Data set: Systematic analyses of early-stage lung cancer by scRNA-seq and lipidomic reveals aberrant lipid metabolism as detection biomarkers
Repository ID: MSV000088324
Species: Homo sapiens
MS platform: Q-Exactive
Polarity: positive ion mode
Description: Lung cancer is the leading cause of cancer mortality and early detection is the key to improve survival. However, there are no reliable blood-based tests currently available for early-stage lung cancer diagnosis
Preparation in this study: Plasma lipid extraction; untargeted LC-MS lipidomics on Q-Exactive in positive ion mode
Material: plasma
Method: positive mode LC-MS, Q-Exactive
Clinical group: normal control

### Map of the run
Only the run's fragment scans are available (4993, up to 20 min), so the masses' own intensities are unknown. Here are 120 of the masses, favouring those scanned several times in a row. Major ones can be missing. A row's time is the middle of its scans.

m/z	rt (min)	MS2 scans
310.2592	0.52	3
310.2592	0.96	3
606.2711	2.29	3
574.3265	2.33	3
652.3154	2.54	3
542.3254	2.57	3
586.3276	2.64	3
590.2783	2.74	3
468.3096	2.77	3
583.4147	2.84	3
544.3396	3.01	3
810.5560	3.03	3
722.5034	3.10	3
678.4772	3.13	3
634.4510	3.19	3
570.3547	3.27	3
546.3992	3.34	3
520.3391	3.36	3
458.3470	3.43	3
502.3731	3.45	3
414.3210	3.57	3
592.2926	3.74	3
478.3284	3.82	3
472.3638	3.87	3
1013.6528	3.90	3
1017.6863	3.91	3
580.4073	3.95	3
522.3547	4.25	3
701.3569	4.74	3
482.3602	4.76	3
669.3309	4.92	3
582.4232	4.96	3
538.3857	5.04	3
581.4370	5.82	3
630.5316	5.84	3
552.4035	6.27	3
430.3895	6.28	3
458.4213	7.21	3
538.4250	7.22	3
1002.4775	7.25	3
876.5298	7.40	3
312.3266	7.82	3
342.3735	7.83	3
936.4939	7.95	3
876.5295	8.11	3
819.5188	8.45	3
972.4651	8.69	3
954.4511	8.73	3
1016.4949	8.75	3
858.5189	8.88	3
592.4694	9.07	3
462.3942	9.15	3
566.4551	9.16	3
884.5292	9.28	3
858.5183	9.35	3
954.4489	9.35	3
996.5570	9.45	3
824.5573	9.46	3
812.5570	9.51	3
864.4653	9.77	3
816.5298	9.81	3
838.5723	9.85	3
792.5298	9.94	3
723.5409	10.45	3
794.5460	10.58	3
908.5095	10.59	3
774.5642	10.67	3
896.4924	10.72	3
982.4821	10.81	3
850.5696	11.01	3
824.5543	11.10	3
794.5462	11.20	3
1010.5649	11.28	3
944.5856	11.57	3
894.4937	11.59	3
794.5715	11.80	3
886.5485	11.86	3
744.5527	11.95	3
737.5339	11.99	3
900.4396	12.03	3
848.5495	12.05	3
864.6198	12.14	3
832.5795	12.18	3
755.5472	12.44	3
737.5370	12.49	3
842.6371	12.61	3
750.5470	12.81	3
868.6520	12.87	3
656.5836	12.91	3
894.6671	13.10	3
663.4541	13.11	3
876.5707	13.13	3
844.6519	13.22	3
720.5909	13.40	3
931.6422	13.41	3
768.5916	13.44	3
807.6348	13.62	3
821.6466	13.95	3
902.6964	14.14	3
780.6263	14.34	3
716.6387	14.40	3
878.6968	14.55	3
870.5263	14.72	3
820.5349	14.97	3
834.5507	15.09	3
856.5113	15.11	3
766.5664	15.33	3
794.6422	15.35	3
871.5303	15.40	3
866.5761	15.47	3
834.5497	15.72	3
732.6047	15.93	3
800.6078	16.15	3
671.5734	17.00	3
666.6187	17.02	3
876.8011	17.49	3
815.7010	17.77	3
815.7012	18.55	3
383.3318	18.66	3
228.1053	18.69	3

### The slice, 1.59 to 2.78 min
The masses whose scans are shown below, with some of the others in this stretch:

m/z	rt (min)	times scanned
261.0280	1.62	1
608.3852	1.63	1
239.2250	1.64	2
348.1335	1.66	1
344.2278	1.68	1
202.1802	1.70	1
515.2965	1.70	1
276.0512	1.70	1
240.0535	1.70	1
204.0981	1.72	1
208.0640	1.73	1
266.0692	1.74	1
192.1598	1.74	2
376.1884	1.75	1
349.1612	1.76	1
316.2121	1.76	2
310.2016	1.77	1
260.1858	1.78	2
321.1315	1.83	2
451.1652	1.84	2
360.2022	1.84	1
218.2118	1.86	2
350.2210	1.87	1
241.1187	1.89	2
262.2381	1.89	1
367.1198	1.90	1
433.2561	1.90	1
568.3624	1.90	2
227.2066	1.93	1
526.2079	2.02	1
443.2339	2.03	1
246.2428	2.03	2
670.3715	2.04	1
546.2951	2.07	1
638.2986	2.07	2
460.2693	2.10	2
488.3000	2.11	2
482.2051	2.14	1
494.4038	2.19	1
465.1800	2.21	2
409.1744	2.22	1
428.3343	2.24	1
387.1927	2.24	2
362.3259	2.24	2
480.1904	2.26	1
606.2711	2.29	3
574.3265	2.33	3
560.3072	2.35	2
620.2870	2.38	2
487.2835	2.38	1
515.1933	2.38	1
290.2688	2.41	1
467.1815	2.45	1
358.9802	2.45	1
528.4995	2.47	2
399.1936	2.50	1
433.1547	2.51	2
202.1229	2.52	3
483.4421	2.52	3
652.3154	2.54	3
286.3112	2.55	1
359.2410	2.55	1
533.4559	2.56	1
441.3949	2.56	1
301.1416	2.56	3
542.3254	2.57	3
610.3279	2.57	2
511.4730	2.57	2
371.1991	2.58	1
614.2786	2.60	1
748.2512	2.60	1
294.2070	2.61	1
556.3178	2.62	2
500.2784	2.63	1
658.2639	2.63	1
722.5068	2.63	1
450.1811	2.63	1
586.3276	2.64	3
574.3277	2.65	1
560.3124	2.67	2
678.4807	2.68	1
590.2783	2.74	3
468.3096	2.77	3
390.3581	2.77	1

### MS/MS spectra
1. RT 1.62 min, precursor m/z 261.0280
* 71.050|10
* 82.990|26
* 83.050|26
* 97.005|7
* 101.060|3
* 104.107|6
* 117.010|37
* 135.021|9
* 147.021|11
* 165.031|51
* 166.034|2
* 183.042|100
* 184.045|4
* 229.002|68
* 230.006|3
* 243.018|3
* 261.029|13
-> Reads as calcium adduct ion (CaC8H13O7+).

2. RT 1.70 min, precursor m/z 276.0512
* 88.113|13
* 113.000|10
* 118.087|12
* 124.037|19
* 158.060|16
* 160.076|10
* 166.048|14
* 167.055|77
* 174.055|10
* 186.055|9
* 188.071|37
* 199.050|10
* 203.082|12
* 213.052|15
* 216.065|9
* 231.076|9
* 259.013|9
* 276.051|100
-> Tentative composition C8H15NNaO6S+. Another ion of the same compound would help confirm this.
Peak assignments:
88.113 = C5H14N+ loss of C3HNaO6S
118.087 = C5H12NO2+ loss of C3H3NaO4S
124.037 = C4H7NNaO2+ loss of C4H8O4S
166.048 = C6H9NNaO3+ loss of C2H6O3S
167.055 = C5H11O6+ loss of C3H4NNaS
276.051 = C8H15NNaO6S+ precursor

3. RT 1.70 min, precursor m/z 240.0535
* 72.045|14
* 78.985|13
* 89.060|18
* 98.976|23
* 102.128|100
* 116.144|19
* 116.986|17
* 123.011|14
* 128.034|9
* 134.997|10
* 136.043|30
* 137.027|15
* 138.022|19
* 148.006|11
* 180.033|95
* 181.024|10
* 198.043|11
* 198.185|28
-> Mass differences fit C2H2O to 198.043, C2H4O2 to 180.033. By mass alone: 89.060 C4H9O2+, 72.045 C3H6NO+. No confident formula. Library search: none.

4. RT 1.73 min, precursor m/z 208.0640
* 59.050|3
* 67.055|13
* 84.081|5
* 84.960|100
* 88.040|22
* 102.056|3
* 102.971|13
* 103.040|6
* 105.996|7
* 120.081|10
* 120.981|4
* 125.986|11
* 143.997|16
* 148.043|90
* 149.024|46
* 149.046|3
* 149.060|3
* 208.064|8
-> Ion C7H14NO4S+, likely [M+H]+ of C7H13NO4S; structure open. Some main peaks are unassigned, so the spectrum may be mixed.

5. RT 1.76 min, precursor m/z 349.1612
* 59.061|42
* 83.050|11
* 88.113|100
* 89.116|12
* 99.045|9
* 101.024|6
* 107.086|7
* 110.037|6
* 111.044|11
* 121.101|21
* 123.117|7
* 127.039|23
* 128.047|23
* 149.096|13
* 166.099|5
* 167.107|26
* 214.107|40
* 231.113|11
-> Tentative composition C14H25N2O8+. This scan alone may not settle the call.
Candidates for C14H24N2O8 [M+H]+, with the chance of each:
O=C(O)CCN(CCC(=O)O)CCN(CCC(=O)O)CCC(=O)O: 25%
COC(=O)CN(CCN(CC(=O)OC)CC(=O)OC)CC(=O)OC: 7%
none of these: 68%
Peak assignments:
59.061 = C2H7N2+
83.050 = C5H7O+
88.113 = C5H14N+
99.045 = C5H7O2+
101.024 = C4H5O3+
107.086 = C8H11+
111.044 = C6H7O2+
121.101 = C9H13+
123.117 = C9H15+
127.039 = C6H7O3+
149.096 = C10H13O+
167.107 = C10H15O2+ loss of C4H10N2O6
214.107 = C10H16NO4+ loss of C4H9NO4
231.113 = C13H15N2O2+

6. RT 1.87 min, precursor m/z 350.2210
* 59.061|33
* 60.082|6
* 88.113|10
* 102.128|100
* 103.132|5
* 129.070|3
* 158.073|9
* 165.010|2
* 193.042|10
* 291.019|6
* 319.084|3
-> By mass alone: 102.128 C6H16N+, 88.113 C5H14N+, 60.082 C3H10N+, 59.061 C2H7N2+. Tentative formulas, best first: C22H28N3O+, score 0.32. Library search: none.

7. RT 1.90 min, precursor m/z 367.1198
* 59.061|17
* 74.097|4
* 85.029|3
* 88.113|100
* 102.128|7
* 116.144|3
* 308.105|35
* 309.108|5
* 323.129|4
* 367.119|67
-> By mass alone: 102.128 C6H16N+, 88.113 C5H14N+, 59.061 C2H7N2+. No confident formula. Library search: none.

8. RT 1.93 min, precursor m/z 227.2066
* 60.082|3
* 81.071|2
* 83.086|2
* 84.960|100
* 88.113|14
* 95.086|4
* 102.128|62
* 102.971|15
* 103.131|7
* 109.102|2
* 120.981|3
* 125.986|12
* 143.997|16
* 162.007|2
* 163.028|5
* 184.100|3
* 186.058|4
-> No confident formula. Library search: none.

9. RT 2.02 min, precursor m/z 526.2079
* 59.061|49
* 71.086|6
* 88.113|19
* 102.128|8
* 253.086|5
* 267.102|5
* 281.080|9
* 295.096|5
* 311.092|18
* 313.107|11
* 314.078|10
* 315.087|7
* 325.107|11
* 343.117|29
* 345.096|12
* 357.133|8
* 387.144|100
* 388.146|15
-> By mass alone: 102.128 C6H16N+, 88.113 C5H14N+, 71.086 C5H11+, 59.061 C2H7N2+. No confident formula. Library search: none.

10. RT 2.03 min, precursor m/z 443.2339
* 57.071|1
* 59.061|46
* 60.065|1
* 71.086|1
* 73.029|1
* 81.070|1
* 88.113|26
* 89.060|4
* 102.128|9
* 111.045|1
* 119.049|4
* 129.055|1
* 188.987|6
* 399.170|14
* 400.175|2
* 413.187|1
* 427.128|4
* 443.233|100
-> By mass alone: 102.128 C6H16N+, 89.060 C4H9O2+, 88.113 C5H14N+, 59.061 C2H7N2+. Tentative formulas, best first: C28H31N2O3+, score 0.08. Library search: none.

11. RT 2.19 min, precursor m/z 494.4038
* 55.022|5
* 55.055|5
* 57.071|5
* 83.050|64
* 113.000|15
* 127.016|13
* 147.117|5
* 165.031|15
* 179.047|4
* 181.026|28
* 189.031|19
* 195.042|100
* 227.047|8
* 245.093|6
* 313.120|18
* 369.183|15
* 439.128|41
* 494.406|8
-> Tentative composition C26H56NO7+. This scan alone may not settle the call. Some main peaks are unassigned, so the spectrum may be mixed.

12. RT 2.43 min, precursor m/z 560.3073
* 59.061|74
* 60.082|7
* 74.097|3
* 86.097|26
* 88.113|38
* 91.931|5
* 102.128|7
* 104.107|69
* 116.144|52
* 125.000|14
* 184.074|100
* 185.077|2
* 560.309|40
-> Tentatively the lipid LPC 18:1 (C26H52NO7P, [M+K]+).
Peak assignments:
60.082 = C3H10N+
86.097 = C5H12N+
88.113 = C5H14N+
102.128 = C6H16N+
104.107 = C5H14NO+
116.144 = C7H18N+
560.309 = C26H52KNO7P+ precursor

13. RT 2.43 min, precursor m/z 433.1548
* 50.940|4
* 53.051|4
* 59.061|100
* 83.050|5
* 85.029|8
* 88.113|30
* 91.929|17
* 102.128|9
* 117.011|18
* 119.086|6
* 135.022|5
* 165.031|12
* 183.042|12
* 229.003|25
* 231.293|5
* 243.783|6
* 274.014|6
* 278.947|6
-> By mass alone: 119.086 C9H11+, 102.128 C6H16N+, 88.113 C5H14N+, 85.029 C4H5O2+, 83.050 C5H7O+, 59.061 C2H7N2+. No confident formula. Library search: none.

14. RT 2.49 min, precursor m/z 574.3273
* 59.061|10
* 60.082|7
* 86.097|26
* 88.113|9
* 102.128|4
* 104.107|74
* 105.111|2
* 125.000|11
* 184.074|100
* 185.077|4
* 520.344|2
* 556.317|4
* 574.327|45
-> Tentative composition C26H54ClNO8P+. This scan alone may not settle the call.
Candidates for C26H54ClNO8P [M]+, with the chance of each:
CCCCCCCCC(O)C(Cl)CCCCCCCC(=O)OC(CO)CO[P+]([O-])(O)OCC[N+](C)(C)C: 12%
none of these: 88%
Peak assignments:
60.082 = C3H10N+
86.097 = C5H12N+
88.113 = C5H14N+
104.107 = C5H14NO+
574.327 = C26H54ClNO8P+ precursor

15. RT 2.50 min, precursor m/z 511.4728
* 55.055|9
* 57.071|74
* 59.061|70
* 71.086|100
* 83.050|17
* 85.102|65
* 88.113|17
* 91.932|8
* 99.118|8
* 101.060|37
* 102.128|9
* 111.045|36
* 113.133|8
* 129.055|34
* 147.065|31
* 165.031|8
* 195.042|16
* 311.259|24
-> Tentative composition C32H63O4+. Class: Fatty Acyls.
Peak assignments:
55.055 = C4H7+
57.071 = C4H9+
71.086 = C5H11+
83.050 = C5H7O+
85.102 = C6H13+
99.118 = C7H15+
101.060 = C5H9O2+
111.045 = C6H7O2+
113.133 = C8H17+
129.055 = C6H9O3+
147.065 = C6H11O4+
311.259 = C19H35O3+

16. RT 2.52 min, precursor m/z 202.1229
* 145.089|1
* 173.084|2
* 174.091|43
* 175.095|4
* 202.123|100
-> [M+H]+ of C13H15NO; best candidate, uncertain: 6-ethoxy-2,4-dimethylquinoline, CCOc1ccc2nc(C)cc(C)c2c1. Class: Quinolines and derivatives.
Candidates for C13H15NO [M+H]+, with the chance of each:
6-ethoxy-2,4-dimethylquinoline, CCOc1ccc2nc(C)cc(C)c2c1: 67%
none of these: 33%
Peak assignments:
174.091 = C11H12NO+ loss of C2H4
202.123 = C13H16NO+ precursor

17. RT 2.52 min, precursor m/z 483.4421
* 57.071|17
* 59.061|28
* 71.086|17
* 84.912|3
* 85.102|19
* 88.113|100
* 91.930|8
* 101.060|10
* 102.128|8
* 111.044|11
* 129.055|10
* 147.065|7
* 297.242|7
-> The ion is C30H59O4+. This scan alone may not settle the call. Some main peaks are unassigned, so the spectrum may be mixed.

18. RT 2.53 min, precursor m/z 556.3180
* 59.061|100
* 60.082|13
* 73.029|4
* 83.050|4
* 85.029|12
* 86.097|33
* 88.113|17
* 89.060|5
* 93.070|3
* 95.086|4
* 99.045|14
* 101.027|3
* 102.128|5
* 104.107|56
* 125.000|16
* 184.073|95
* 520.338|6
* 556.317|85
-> By mass alone: 104.107 C5H14NO+, 88.113 C5H14N+, 86.097 C5H12N+, 85.029 C4H5O2+, 60.082 C3H10N+, 59.061 C2H7N2+. No confident formula. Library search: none.

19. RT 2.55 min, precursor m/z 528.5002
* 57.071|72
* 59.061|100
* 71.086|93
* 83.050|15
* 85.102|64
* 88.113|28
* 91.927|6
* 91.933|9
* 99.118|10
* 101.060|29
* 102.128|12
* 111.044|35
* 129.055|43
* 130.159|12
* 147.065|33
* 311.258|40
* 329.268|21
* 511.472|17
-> The ion is C32H66NO4+. Class: Fatty Acyls.
Peak assignments:
57.071 = C4H9+
71.086 = C5H11+
83.050 = C5H7O+
85.102 = C6H13+
99.118 = C7H15+
101.060 = C5H9O2+
111.044 = C6H7O2+
129.055 = C6H9O3+
147.065 = C6H11O4+
329.268 = C19H37O4+ loss of C13H29N
511.472 = C32H63O4+ loss of NH3

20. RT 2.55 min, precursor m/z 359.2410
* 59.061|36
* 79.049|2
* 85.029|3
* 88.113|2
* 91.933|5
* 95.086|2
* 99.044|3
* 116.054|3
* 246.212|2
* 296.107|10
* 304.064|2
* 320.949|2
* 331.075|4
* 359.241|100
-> The ion is C17H36NaO6+. Another ion of the same compound would help confirm this.

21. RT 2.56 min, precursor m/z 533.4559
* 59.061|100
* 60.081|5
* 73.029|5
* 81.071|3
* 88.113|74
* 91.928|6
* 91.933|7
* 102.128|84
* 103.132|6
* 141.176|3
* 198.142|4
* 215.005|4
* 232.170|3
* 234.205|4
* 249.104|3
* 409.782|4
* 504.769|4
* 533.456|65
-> The ion is C32H62NaO4+. Another ion of the same compound would help confirm this. Some main peaks are unassigned, so the spectrum may be mixed.

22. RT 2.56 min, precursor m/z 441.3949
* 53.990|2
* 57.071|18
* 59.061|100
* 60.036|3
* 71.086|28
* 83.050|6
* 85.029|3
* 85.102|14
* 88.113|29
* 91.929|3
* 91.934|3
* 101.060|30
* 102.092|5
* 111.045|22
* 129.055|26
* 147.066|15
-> Ion C27H53O4+, likely [M+H]+ of C27H52O4; structure open. Class: Fatty Acyls.
Candidates for C27H52O4 [M+H]+, with the chance of each:
CCCCCCCCCCCCCOC(=O)CCCCC(=O)OCCCCCCCC (in silico): 14%
none of these: 86%
Peak assignments:
57.071 = C4H9+
71.086 = C5H11+
83.050 = C5H7O+
85.102 = C6H13+
101.060 = C5H9O2+
111.045 = C6H7O2+
129.055 = C6H9O3+
147.066 = C6H11O4+

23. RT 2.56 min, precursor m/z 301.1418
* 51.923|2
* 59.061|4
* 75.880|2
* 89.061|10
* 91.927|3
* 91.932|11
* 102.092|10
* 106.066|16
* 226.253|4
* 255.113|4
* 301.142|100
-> By mass alone: 106.066 C7H8N+, 89.061 C4H9O2+, 59.061 C2H7N2+. No confident formula. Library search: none.

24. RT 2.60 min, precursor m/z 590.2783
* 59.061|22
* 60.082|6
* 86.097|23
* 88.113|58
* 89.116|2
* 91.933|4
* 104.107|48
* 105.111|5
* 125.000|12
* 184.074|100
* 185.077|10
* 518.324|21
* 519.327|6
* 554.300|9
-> Tentative formulas, best first: C32H45KN3O3S+, score 0.54. The first would be C32H45N3O3S as [M+K]+. Assuming C32H45KN3O3S+: peaks explained: 104.107 C5H14NO+, 88.113 C5H14N+, 86.097 C5H12N+, 60.082 C3H10N+, 59.061 C2H7N2+. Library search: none.

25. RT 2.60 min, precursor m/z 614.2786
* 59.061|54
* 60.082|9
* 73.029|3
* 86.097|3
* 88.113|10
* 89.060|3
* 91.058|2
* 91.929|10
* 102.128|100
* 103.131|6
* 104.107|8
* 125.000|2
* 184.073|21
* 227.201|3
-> By mass alone: 104.107 C5H14NO+, 102.128 C6H16N+, 88.113 C5H14N+, 60.082 C3H10N+, 59.061 C2H7N2+. No confident formula. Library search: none.

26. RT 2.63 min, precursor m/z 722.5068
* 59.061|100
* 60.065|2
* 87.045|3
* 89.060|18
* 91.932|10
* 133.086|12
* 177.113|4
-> Tentative composition C37H72NO12+. This scan alone may not settle the call. Some main peaks are unassigned, so the spectrum may be mixed.

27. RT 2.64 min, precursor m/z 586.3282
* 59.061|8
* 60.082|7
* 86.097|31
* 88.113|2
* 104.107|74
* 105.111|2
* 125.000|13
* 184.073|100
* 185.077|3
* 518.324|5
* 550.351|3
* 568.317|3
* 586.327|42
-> By mass alone: 104.107 C5H14NO+, 86.097 C5H12N+, 60.082 C3H10N+, 59.061 C2H7N2+. Tentative formulas, best first: C25H53N3O8PS+, score 0.09. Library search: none.

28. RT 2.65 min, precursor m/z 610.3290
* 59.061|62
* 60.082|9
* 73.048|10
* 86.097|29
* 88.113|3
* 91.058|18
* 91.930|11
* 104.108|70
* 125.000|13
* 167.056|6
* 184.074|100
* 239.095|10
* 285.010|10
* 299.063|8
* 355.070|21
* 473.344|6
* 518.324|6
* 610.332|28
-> By mass alone: 104.108 C5H14NO+, 86.097 C5H12N+, 60.082 C3H10N+, 59.061 C2H7N2+. No confident formula. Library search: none.

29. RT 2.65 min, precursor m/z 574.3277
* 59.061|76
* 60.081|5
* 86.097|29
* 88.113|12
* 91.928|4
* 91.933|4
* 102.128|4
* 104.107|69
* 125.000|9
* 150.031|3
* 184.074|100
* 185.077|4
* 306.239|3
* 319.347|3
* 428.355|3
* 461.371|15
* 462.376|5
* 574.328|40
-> Tentative composition C26H54ClNO8P+. This scan alone may not settle the call.
Candidates for C26H54ClNO8P [M]+, with the chance of each:
CCCCCCCCC(O)C(Cl)CCCCCCCC(=O)OC(CO)CO[P+]([O-])(O)OCC[N+](C)(C)C: 10%
none of these: 90%
Peak assignments:
60.081 = C3H10N+
86.097 = C5H12N+
88.113 = C5H14N+
104.107 = C5H14NO+
574.328 = C26H54ClNO8P+ precursor

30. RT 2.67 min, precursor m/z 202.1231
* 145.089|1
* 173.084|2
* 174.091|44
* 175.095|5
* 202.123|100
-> [M+H]+ of C13H15NO; best candidate, uncertain: 6-ethoxy-2,4-dimethylquinoline, CCOc1ccc2nc(C)cc(C)c2c1.
Candidates for C13H15NO [M+H]+, with the chance of each:
6-ethoxy-2,4-dimethylquinoline, CCOc1ccc2nc(C)cc(C)c2c1: 66%
none of these: 34%
Peak assignments:
174.091 = C11H12NO+ loss of C2H4
202.123 = C13H16NO+ precursor

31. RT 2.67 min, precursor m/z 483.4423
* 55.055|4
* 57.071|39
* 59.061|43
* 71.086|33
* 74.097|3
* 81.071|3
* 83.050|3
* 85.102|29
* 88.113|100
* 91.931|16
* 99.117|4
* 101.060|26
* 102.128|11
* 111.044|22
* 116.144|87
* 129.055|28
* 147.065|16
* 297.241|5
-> The ion is C30H59O4+. This scan alone may not settle the call. Some main peaks are unassigned, so the spectrum may be mixed.

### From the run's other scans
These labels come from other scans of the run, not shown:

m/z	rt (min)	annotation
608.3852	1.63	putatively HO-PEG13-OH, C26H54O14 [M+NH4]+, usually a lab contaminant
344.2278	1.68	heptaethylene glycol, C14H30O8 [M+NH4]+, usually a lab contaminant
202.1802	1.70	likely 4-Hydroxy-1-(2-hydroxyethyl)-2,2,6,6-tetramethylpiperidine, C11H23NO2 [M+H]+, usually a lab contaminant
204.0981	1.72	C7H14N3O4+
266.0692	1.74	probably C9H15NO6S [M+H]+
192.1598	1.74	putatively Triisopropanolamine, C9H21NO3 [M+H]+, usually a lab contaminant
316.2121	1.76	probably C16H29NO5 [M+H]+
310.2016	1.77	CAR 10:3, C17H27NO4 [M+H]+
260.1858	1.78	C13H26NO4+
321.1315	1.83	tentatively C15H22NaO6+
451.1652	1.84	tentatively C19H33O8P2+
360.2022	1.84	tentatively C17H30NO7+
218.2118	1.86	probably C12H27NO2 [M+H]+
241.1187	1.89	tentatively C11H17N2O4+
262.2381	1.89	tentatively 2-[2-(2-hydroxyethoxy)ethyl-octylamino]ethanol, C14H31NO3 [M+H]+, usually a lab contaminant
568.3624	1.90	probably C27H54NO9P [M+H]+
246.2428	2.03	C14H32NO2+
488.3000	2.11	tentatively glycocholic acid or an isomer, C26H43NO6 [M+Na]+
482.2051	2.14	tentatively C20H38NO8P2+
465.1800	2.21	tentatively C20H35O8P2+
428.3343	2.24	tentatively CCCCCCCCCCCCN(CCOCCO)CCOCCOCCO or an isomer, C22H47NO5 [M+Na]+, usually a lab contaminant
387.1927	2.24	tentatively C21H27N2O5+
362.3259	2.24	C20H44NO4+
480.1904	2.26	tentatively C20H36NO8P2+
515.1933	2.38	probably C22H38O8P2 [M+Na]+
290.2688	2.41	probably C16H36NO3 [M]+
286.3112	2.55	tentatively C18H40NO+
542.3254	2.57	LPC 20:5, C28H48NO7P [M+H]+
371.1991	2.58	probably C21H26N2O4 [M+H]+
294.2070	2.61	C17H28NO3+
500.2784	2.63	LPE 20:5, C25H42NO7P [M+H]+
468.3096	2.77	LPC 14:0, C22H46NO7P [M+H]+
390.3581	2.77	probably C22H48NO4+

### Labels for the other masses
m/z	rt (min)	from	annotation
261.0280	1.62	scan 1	probably a calcium adduct ion
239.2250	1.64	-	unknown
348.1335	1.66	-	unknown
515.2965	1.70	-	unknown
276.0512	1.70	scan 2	tentatively C8H15NNaO6S+
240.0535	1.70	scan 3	unknown
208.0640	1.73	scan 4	probably C7H13NO4S [M+H]+ (the spectrum may be mixed)
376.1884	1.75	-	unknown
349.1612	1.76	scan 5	tentatively C14H25N2O8+
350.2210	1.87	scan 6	unknown
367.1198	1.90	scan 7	unknown
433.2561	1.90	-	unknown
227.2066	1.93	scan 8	unknown
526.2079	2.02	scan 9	unknown
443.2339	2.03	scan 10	unknown
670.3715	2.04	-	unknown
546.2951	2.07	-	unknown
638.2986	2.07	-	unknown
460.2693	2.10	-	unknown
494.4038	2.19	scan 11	tentatively C26H56NO7+ (the spectrum may be mixed)
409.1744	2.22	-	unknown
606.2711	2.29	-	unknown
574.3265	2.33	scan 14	tentatively C26H54ClNO8P+
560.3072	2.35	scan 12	tentatively LPC 18:1, C26H52NO7P [M+K]+
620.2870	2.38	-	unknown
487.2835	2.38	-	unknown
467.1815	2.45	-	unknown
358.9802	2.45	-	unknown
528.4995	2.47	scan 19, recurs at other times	C32H66NO4+ (perhaps background, or a peak's tail)
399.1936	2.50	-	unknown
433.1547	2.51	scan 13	unknown
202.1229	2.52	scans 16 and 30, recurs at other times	tentatively 6-ethoxy-2,4-dimethylquinoline, C13H15NO [M+H]+ (perhaps background, or a peak's tail)
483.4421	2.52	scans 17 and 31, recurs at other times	probably C30H59O4+ (the spectrum may be mixed) (perhaps background, or a peak's tail)
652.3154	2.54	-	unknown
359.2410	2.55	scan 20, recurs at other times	probably C17H36NaO6+ (perhaps background, or a peak's tail)
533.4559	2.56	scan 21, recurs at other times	probably C32H62NaO4+ (the spectrum may be mixed) (perhaps background, or a peak's tail)
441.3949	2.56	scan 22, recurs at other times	probably C27H52O4 [M+H]+ (perhaps background, or a peak's tail)
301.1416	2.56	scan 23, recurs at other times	unknown (perhaps background, or a peak's tail)
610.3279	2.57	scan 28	unknown
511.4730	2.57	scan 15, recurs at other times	tentatively C32H63O4+ (perhaps background, or a peak's tail)
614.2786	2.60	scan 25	unknown
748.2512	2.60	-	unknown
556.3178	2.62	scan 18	unknown
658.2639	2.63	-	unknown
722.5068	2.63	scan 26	tentatively C37H72NO12+ (the spectrum may be mixed), in a PEG-type series, so probably a contaminant
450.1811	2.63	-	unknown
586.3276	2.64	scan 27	unknown
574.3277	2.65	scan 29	tentatively C26H54ClNO8P+
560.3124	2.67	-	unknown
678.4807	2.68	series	likely a PEG-type polymer or detergent, in a series 44.026 Da apart in neutral mass
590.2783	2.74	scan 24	unknown